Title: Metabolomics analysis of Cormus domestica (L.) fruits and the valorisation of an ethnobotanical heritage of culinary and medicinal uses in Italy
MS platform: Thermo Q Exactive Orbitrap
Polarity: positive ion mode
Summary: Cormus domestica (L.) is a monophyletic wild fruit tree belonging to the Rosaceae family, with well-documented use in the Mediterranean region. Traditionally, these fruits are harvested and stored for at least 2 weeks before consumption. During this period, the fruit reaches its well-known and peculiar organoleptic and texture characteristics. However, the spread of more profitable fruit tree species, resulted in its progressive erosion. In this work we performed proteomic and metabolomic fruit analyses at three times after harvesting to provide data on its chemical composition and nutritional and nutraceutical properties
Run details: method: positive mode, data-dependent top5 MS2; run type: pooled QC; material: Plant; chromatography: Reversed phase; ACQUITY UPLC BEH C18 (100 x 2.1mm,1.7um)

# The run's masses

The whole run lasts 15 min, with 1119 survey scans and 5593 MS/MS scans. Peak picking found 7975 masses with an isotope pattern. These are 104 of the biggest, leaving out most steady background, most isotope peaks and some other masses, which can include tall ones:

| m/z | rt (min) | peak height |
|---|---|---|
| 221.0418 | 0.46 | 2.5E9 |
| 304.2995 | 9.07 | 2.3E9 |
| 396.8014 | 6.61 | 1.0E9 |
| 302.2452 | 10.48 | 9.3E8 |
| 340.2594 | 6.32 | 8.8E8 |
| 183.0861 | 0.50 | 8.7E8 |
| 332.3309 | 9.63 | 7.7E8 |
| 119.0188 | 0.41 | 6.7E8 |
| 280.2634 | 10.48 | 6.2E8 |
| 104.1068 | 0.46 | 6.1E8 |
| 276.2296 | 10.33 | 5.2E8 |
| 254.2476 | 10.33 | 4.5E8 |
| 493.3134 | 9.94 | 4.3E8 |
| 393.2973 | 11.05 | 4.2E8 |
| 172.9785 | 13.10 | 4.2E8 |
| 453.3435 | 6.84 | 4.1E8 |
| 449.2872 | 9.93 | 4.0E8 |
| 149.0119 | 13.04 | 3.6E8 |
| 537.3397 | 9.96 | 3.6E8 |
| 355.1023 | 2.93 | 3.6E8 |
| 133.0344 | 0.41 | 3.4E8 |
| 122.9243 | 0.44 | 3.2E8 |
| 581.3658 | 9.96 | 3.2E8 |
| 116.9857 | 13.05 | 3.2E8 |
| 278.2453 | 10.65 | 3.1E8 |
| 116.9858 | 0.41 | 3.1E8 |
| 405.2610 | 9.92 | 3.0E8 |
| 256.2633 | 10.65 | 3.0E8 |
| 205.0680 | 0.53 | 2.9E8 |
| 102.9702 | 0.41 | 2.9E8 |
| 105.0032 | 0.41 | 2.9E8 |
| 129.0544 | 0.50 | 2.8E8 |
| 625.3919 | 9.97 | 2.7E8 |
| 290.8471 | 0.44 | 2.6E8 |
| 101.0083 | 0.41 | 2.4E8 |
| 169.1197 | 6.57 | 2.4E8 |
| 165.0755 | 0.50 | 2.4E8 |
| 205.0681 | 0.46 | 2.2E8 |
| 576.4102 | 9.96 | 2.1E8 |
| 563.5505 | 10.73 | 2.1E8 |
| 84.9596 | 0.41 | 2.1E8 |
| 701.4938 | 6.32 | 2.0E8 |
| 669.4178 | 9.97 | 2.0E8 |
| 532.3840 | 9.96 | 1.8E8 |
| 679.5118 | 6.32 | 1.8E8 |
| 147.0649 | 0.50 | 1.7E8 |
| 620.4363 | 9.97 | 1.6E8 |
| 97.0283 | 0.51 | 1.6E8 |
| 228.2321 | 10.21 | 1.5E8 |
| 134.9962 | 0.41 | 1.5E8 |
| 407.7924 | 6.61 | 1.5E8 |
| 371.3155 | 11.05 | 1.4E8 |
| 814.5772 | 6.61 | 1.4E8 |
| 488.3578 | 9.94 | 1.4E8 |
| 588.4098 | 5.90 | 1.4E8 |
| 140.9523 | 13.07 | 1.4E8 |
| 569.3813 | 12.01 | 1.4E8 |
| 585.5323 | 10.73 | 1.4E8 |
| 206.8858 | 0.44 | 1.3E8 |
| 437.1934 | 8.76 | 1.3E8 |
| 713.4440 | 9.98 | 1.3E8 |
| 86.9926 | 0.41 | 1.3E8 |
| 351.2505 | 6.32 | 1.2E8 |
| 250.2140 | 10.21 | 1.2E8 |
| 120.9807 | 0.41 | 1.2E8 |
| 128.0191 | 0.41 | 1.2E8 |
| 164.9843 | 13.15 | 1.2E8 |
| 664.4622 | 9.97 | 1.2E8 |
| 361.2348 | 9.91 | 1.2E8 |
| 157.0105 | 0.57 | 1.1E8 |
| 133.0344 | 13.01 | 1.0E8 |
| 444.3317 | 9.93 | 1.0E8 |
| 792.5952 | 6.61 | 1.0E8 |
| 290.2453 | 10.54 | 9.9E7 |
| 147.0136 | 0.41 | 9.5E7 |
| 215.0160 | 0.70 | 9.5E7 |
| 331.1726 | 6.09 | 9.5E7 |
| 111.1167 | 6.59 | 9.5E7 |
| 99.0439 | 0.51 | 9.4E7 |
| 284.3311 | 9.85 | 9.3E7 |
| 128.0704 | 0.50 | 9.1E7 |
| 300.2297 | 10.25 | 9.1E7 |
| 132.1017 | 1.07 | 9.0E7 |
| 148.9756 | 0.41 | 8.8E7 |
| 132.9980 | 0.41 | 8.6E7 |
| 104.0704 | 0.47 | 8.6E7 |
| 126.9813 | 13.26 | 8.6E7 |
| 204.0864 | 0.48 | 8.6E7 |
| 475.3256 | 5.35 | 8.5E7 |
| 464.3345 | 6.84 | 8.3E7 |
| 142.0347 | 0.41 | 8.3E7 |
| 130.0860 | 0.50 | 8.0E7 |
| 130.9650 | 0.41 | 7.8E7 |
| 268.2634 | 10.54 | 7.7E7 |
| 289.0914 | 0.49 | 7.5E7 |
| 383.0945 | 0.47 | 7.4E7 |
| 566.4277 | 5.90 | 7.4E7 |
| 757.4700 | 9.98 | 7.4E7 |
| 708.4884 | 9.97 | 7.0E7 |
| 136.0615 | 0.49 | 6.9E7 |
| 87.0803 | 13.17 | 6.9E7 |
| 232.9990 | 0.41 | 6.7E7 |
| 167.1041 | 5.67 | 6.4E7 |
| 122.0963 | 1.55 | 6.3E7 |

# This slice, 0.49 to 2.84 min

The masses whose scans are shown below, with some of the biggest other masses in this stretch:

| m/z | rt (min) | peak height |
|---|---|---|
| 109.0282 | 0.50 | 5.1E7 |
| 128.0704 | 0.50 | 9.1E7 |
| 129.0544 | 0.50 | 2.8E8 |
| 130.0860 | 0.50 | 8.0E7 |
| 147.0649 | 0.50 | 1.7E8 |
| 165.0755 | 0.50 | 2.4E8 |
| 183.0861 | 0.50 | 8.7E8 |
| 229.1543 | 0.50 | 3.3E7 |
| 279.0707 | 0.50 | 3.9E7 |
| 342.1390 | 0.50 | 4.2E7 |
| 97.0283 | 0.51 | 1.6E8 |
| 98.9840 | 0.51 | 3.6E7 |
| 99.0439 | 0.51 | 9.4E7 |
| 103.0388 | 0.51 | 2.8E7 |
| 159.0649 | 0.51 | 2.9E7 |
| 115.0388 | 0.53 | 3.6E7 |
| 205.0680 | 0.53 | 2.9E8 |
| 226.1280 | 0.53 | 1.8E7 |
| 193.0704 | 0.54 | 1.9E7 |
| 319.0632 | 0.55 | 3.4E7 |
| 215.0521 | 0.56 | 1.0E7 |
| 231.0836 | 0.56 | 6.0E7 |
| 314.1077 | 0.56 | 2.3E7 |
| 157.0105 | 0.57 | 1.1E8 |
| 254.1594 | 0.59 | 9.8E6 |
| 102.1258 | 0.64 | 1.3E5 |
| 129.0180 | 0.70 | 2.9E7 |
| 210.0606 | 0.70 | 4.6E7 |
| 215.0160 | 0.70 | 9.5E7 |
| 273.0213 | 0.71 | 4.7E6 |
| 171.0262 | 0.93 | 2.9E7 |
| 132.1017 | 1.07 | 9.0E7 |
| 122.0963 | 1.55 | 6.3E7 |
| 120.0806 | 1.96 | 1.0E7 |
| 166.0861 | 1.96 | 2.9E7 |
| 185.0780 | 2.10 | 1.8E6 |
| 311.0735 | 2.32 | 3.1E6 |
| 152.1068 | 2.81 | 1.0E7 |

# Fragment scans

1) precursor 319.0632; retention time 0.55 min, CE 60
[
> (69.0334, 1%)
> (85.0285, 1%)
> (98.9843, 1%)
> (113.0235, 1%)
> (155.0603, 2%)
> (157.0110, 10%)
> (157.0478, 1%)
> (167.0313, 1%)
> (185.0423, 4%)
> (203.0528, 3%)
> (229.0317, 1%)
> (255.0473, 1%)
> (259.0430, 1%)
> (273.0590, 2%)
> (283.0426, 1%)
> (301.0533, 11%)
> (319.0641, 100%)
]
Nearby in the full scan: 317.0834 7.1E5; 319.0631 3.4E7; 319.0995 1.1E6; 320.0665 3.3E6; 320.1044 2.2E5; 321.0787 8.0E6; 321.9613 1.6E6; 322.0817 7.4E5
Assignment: Ion C10H16NaO10+, likely [M+Na]+ of C10H16O10; structure open. (p = 1.00).
Fragment ions: 319.0641: C10H16NaO10+ (precursor); 301.0533: C10H14NaO9+ (loss of H2O); 273.0590: C9H14NaO8+ (loss of CH2O2); 259.0430: C8H12NaO8+ (loss of C2H4O2); 255.0473: C9H12NaO7+ (loss of CH2O2 + H2O); 229.0317: C7H10NaO7+ (loss of C3H6O3); 203.0528: C6H12NaO6+; 185.0423: C6H10NaO5+; 167.0313: C6H8NaO4+; 157.0478: C5H10NaO4+; 157.0110: C4H6NaO5+; 113.0235: C5H5O3+; 85.0285: C4H5O2+; 69.0334: C4H5O+
Possible structures for C10H16O10 [M+Na]+ (probability): O=C(O)CC(OCC1OC(O)C(O)C(O)C1O)C(=O)O (in silico) 0.06; O=CC(O)C(O)C(O)C(O)COC(=O)C(O)CC(=O)O (in silico) 0.05; O=C(O)CC(O)C(=O)OCC1OC(O)C(O)C(O)C1O 0.03; O=CC(OC(=O)C(O)CC(=O)O)C(O)C(O)C(O)CO 0.03; none of these 0.83

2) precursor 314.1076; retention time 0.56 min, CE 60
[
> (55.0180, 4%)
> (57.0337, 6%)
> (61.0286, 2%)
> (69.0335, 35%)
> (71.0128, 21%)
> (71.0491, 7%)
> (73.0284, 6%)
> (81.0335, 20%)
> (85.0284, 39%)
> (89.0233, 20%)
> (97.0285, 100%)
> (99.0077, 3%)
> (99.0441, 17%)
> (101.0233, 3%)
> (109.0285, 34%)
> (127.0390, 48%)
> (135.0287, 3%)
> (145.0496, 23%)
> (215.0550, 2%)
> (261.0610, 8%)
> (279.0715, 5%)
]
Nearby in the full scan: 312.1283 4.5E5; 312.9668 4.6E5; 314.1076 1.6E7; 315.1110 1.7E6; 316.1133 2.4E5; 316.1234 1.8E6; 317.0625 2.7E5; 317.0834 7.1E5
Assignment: Appears at about the same time as scan 1, and the two masses fit one molecule, C10H16O10, as [M+Na]+ there and [M+NH4]+ here. The ion is then C10H20NO10+.
Fragment ions: 279.0715: C10H15O9+ (loss of H2O + NH3); 261.0610: C10H13O8+ (loss of 2 H2O + NH3); 145.0496: C6H9O4+; 127.0390: C6H7O3+; 109.0285: C6H5O2+; 99.0441: C5H7O2+; 97.0285: C5H5O2+; 89.0233: C3H5O3+; 85.0284: C4H5O2+; 81.0335: C5H5O+; 73.0284: C3H5O2+; 71.0491: C4H7O+; 71.0128: C3H3O2+; 69.0335: C4H5O+; 57.0337: C3H5O+
Possible structures for C10H16O10 [M+NH4]+ (probability): O=CC(OC(=O)C(O)CC(=O)O)C(O)C(O)C(O)CO 0.10; O=C(CC(O)C(=O)O)OCC1OC(O)C(O)C(O)C1O (in silico) 0.09; O=C(O)CC(O)C(=O)OCC1OC(O)C(O)C(O)C1O 0.07; none of these 0.74

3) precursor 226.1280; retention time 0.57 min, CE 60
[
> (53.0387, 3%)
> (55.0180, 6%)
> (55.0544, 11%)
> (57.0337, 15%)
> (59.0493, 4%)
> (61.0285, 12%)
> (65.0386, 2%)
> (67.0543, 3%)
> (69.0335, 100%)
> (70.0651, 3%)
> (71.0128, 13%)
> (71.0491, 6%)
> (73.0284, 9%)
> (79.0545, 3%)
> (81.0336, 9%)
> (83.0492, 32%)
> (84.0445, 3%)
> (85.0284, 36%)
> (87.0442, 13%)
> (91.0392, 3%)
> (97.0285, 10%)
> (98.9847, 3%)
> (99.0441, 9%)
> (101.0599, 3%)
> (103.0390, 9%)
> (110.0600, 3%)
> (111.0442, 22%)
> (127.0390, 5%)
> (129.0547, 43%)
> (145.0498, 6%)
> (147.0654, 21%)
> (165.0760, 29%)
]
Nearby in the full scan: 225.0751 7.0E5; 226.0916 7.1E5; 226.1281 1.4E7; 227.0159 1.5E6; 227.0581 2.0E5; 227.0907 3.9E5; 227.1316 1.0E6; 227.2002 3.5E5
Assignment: Ion C8H20NO6+, likely [M+NH4]+ of C8H16O6; structure open. (p = 0.97).
Fragment ions: 165.0760: C6H13O5+ (loss of C2H7NO); 147.0654: C6H11O4+; 145.0498: C6H9O4+; 129.0547: C6H9O3+; 127.0390: C6H7O3+; 111.0442: C6H7O2+; 103.0390: C4H7O3+; 99.0441: C5H7O2+; 97.0285: C5H5O2+; 87.0442: C4H7O2+; 85.0284: C4H5O2+; 83.0492: C5H7O+; 81.0336: C5H5O+; 73.0284: C3H5O2+; 71.0491: C4H7O+; 71.0128: C3H3O2+; 69.0335: C4H5O+; 61.0285: C2H5O2+; 57.0337: C3H5O+; 55.0544: C4H7+; 55.0180: C3H3O+
Possible structures for C8H16O6 [M+NH4]+ (probability): 6-ethenoxyhexane-1,2,3,4,5-pentol, C=COCC(O)C(O)C(O)C(O)CO 0.33; 5-(1,3-dioxolan-2-yl)pentane-1,2,3,4-tetrol, OCC(O)C(O)C(O)CC1OCCO1 0.04; none of these 0.63

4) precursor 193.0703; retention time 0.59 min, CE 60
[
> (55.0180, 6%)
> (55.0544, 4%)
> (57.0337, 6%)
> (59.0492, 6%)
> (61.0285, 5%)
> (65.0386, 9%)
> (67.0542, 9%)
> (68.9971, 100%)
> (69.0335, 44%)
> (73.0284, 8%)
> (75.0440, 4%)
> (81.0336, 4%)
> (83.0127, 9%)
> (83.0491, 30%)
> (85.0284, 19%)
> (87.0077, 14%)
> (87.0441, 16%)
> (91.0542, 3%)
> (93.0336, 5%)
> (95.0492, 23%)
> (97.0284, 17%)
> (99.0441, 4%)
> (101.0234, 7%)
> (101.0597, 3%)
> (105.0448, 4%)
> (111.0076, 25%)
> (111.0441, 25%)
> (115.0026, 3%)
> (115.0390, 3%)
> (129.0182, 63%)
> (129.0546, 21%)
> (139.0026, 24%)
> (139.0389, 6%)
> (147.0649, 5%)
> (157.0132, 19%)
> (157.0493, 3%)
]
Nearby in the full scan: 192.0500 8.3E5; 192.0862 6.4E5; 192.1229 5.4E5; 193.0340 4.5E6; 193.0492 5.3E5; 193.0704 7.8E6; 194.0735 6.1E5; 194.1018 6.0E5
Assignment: Ion C7H13O6+, likely [M+H]+ of C7H12O6; structure open. (p = 0.98).
Fragment ions: 147.0649: C6H11O4+ (loss of CH2O2); 139.0389: C7H7O3+ (loss of 3 H2O); 129.0546: C6H9O3+ (loss of CH2O2 + H2O); 129.0182: C5H5O4+; 111.0441: C6H7O2+; 111.0076: C5H3O3+; 101.0234: C4H5O3+ (loss of C3H8O3); 99.0441: C5H7O2+ (loss of C2H6O4); 97.0284: C5H5O2+; 95.0492: C6H7O+; 93.0336: C6H5O+; 87.0441: C4H7O2+; 87.0077: C3H3O3+; 85.0284: C4H5O2+; 83.0491: C5H7O+; 83.0127: C4H3O2+; 81.0336: C5H5O+; 75.0440: C3H7O2+; 73.0284: C3H5O2+; 69.0335: C4H5O+; 68.9971: C3HO2+; 67.0542: C5H7+; 65.0386: C5H5+; 61.0285: C2H5O2+; 59.0492: C3H7O+; 57.0337: C3H5O+; 55.0544: C4H7+; 55.0180: C3H3O+
Possible structures for C7H12O6 [M+H]+ (probability): Quinic acid, O=C(O)C1(O)CC(O)C(O)C(O)C1 0.18; 2-(3,4,5-trihydroxyoxan-2-yl)acetic acid, O=C(O)CC1OCC(O)C(O)C1O 0.04; 3,4,5-trihydroxy-6-methyloxane-2-carboxylic acid, CC1OC(C(=O)O)C(O)C(O)C1O 0.03; none of these 0.75

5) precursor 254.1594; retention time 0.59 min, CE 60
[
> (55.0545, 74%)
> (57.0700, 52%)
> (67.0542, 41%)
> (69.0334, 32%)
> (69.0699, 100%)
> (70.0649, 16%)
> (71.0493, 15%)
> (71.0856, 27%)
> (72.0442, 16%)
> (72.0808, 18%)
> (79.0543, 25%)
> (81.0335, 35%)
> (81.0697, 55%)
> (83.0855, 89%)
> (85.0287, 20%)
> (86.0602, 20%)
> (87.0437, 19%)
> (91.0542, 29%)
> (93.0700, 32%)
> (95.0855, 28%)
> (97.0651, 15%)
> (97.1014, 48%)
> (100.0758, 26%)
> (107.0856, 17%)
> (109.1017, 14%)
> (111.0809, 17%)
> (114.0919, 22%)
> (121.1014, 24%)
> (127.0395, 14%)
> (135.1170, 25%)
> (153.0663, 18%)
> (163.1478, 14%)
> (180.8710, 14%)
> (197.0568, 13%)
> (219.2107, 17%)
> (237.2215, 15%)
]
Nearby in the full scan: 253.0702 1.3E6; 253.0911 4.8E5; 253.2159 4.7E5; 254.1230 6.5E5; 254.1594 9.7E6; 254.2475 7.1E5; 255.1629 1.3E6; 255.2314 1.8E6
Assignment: Ion formula probably C10H24NO6+. (p = 0.70).
Fragment ions: 127.0395: C6H7O3+; 121.1014: C9H13+; 111.0809: C7H11O+; 109.1017: C8H13+; 107.0856: C8H11+; 97.1014: C7H13+; 97.0651: C6H9O+; 95.0855: C7H11+; 93.0700: C7H9+; 91.0542: C7H7+; 87.0437: C4H7O2+; 85.0287: C4H5O2+; 83.0855: C6H11+; 81.0697: C6H9+; 81.0335: C5H5O+; 79.0543: C6H7+; 71.0856: C5H11+; 71.0493: C4H7O+; 69.0699: C5H9+; 69.0334: C4H5O+; 67.0542: C5H7+; 57.0700: C4H9+; 55.0545: C4H7+

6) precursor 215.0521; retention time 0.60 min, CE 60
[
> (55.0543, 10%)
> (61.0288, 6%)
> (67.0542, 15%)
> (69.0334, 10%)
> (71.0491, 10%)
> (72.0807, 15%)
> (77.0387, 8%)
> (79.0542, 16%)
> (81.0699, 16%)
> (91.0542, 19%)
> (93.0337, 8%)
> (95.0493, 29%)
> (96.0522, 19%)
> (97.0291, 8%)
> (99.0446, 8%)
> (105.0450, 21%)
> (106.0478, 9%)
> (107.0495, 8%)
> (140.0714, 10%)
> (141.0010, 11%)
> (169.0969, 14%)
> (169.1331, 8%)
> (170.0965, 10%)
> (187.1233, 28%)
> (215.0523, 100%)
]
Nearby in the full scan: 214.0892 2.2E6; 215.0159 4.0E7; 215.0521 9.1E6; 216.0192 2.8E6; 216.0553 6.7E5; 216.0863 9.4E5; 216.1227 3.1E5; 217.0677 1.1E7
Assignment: Comes out with scan 4, and together they fit one molecule, C7H12O6, as [M+H]+ there and [M+Na]+ here. So this ion is probably C7H12NaO6+.
Fragment ions: 215.0523: C7H12NaO6+ (precursor); 107.0495: C7H7O+; 99.0446: C5H7O2+; 97.0291: C5H5O2+; 95.0493: C6H7O+; 93.0337: C6H5O+; 79.0542: C6H7+; 77.0387: C6H5+; 71.0491: C4H7O+; 69.0334: C4H5O+; 67.0542: C5H7+; 61.0288: C2H5O2+; 55.0543: C4H7+

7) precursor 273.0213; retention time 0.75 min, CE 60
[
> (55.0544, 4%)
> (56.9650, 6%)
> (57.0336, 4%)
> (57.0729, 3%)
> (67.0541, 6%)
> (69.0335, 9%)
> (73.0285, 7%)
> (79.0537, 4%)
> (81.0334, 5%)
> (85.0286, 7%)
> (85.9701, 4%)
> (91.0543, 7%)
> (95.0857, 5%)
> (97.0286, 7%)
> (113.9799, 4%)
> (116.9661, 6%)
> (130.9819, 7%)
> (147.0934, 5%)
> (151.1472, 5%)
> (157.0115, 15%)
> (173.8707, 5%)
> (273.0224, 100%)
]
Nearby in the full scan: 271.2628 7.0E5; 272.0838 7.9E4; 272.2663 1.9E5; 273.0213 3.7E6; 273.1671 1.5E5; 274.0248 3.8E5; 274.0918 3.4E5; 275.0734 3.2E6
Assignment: Low-mass fragments fit 85.0286 C4H5O2+, 73.0285 C3H5O2+, 69.0335 C4H5O+, 67.0541 C5H7+, 57.0336 C3H5O+, 55.0544 C4H7+. Formula: undetermined. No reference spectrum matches.

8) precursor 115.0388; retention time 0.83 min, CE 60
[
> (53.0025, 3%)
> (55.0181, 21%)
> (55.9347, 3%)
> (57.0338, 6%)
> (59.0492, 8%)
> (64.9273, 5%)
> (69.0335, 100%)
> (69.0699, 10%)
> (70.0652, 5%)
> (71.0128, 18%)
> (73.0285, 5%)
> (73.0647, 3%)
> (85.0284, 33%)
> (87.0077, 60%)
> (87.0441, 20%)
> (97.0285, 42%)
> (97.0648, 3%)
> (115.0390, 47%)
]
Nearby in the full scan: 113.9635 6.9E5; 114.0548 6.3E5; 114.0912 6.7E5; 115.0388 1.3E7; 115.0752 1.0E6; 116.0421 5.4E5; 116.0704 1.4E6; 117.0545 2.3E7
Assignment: Ion formula C5H7O3+; adduct and structure open. (p = 1.00).
Fragment ions: 115.0390: C5H7O3+ (precursor); 97.0285: C5H5O2+ (loss of H2O); 87.0441: C4H7O2+ (loss of CO); 87.0077: C3H3O3+ (loss of C2H4); 85.0284: C4H5O2+ (loss of CH2O); 73.0285: C3H5O2+ (loss of C2H2O); 71.0128: C3H3O2+ (loss of C2H4O); 69.0335: C4H5O+ (loss of CH2O2); 59.0492: C3H7O+ (loss of C2O2); 57.0338: C3H5O+ (loss of C2H2O2); 55.0181: C3H3O+ (loss of C2H4O2)

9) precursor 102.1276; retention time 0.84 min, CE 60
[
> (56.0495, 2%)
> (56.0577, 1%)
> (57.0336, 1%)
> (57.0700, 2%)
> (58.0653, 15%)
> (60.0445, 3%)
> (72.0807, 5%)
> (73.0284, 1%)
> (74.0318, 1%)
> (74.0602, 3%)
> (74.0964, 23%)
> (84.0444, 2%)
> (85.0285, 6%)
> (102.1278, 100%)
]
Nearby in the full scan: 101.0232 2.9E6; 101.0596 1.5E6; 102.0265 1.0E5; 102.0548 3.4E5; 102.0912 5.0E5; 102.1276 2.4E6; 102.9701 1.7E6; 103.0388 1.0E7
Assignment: Ion C6H16N+, likely [M+H]+ of C6H15N; structure open. (p = 0.96).
Fragment ions: 102.1278: C6H16N+ (precursor); 74.0964: C4H12N+ (loss of C2H4); 72.0807: C4H10N+ (loss of C2H6); 58.0653: C3H8N+ (loss of C3H8); 57.0700: C4H9+ (loss of C2H7N)
Possible structures for C6H15N [M+H]+ (probability): Triethylamine, CCN(CC)CC 0.57; hexylamine, CCCCCCN 0.05; none of these 0.38

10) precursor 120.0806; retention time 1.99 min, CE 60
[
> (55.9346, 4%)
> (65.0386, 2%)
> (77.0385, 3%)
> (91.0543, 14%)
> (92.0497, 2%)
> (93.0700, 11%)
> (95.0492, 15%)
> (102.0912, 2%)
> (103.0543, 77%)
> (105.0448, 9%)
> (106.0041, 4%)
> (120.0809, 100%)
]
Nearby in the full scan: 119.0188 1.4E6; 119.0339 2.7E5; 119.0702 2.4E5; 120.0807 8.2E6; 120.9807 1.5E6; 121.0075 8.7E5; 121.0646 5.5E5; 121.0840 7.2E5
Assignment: Ion formula C8H10N+; adduct and structure open. May be an in-source fragment. (p = 1.00).
Fragment ions: 120.0809: C8H10N+ (precursor); 103.0543: C8H7+ (loss of NH3); 93.0700: C7H9+ (loss of HCN); 91.0543: C7H7+ (loss of CH3N); 77.0385: C6H5+ (loss of C2H5N)

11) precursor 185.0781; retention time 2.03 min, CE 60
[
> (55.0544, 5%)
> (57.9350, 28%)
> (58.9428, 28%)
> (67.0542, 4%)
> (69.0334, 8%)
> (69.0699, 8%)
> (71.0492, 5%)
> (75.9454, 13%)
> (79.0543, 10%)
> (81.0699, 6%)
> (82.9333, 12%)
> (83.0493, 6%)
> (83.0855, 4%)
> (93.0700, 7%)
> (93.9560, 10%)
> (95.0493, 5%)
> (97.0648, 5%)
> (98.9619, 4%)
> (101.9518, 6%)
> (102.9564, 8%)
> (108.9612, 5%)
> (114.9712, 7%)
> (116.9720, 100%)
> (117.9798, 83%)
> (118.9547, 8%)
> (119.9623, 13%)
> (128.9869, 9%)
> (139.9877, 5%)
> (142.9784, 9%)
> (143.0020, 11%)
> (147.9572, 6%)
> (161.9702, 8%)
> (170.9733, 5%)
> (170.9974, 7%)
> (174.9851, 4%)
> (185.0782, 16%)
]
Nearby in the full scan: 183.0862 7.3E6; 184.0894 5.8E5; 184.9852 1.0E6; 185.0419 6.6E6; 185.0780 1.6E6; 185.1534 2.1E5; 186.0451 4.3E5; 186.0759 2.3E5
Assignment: Low-mass fragments fit 69.0699 C5H9+, 55.0544 C4H7+. Formula: undetermined. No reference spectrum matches. The spectrum may be mixed.

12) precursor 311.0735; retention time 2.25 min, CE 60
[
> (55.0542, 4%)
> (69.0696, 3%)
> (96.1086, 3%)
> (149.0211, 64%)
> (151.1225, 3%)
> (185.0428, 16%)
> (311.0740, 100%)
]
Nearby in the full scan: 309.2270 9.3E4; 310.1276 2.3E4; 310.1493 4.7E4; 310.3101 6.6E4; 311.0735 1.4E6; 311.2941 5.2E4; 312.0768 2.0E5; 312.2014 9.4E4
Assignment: Ion formula C12H16NaO8+; adduct and structure open. (p = 0.99).
Fragment ions: 311.0740: C12H16NaO8+ (precursor); 185.0428: C6H10NaO5+; 149.0211: C6H6NaO3+; 55.0542: C4H7+
Possible structures for C12H16O8 [M+Na]+ (probability): Glucosylisomaltol, CC(=O)c1occc1OC1OC(CO)C(O)C(O)C1O 0.07; Cc1occc(=O)c1OC1OC(CO)C(O)C(O)C1O 0.06; none of these 0.87

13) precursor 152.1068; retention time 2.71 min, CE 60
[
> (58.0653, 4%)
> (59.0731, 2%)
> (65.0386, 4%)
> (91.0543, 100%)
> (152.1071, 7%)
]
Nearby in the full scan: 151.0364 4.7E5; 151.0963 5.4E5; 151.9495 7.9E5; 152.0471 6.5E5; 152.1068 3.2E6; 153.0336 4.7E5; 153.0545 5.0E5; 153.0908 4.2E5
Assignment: Ion formula C9H14NO+; adduct and structure open. (p = 0.99). Class: Benzene and substituted derivatives.
Fragment ions: 152.1071: C9H14NO+ (precursor); 91.0543: C7H7+ (loss of C2H7NO); 58.0653: C3H8N+ (loss of C6H6O)

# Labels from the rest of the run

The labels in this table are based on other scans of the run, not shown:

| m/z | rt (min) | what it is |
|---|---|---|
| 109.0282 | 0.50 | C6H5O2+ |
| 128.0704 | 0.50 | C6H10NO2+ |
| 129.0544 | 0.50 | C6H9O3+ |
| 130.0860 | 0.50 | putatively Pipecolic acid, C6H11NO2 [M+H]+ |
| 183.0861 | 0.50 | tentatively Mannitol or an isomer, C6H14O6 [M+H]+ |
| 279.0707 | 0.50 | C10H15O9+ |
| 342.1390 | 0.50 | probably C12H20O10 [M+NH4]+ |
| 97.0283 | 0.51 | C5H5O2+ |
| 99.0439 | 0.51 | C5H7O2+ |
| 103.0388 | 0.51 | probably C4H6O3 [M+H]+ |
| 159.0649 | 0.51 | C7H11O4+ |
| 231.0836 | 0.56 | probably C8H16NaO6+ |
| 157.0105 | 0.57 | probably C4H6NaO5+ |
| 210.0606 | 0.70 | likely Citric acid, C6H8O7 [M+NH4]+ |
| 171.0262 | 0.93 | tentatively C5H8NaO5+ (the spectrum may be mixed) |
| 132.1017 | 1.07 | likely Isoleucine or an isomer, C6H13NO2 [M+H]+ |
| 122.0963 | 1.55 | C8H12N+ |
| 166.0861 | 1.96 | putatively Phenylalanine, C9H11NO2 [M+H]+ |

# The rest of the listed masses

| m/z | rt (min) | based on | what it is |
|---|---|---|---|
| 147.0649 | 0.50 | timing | probably [M+H-2H2O]+ of the molecule that gives 183.0861 (tentatively Mannitol or an isomer) |
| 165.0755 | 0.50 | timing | probably [M+H-H2O]+ of the molecule that gives 183.0861 (tentatively Mannitol or an isomer) |
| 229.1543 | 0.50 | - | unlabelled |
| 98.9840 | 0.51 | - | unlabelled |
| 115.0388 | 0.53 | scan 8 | C5H7O3+ |
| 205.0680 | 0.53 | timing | probably [M+Na]+ of the molecule that gives 183.0861 (tentatively Mannitol or an isomer) |
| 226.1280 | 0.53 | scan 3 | probably C8H16O6 [M+NH4]+ |
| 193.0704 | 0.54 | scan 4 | probably C7H12O6 [M+H]+ |
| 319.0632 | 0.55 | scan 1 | probably C10H16O10 [M+Na]+ |
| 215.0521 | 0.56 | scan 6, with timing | probably [M+Na]+ of the molecule that gives 193.0704 (C7H12O6) |
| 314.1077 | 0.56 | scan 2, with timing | probably [M+NH4]+ of the molecule that gives 319.0632 (C10H16O10) |
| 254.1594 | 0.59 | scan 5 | tentatively C10H24NO6+ |
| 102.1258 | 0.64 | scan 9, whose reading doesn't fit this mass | unlabelled |
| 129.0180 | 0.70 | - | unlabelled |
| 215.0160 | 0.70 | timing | probably [M+Na]+ of the molecule that gives 210.0606 (likely Citric acid) |
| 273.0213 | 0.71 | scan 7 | unlabelled |
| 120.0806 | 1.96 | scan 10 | C8H10N+ |
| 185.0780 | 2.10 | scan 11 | unlabelled |
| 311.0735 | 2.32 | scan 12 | C12H16NaO8+ |
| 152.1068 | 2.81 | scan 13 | C9H14NO+ |

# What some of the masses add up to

- At 0.50 min, 4 masses probably come from one molecule, tentatively Mannitol or an isomer (C6H14O6): 183.0861 [M+H]+, 205.0680 [M+Na]+, 165.0755 [M+H-H2O]+ and 147.0649 [M+H-2H2O]+.
- At 0.54 min, 2 masses probably come from one molecule, C7H12O6: 193.0704 [M+H]+ and 215.0521 [M+Na]+.
- At 0.55 min, 2 masses probably come from one molecule, C10H16O10: 319.0632 [M+Na]+ and 314.1077 [M+NH4]+.
- At 0.70 min, 2 masses probably come from one molecule, likely Citric acid (C6H8O7): 210.0606 [M+NH4]+ and 215.0160 [M+Na]+.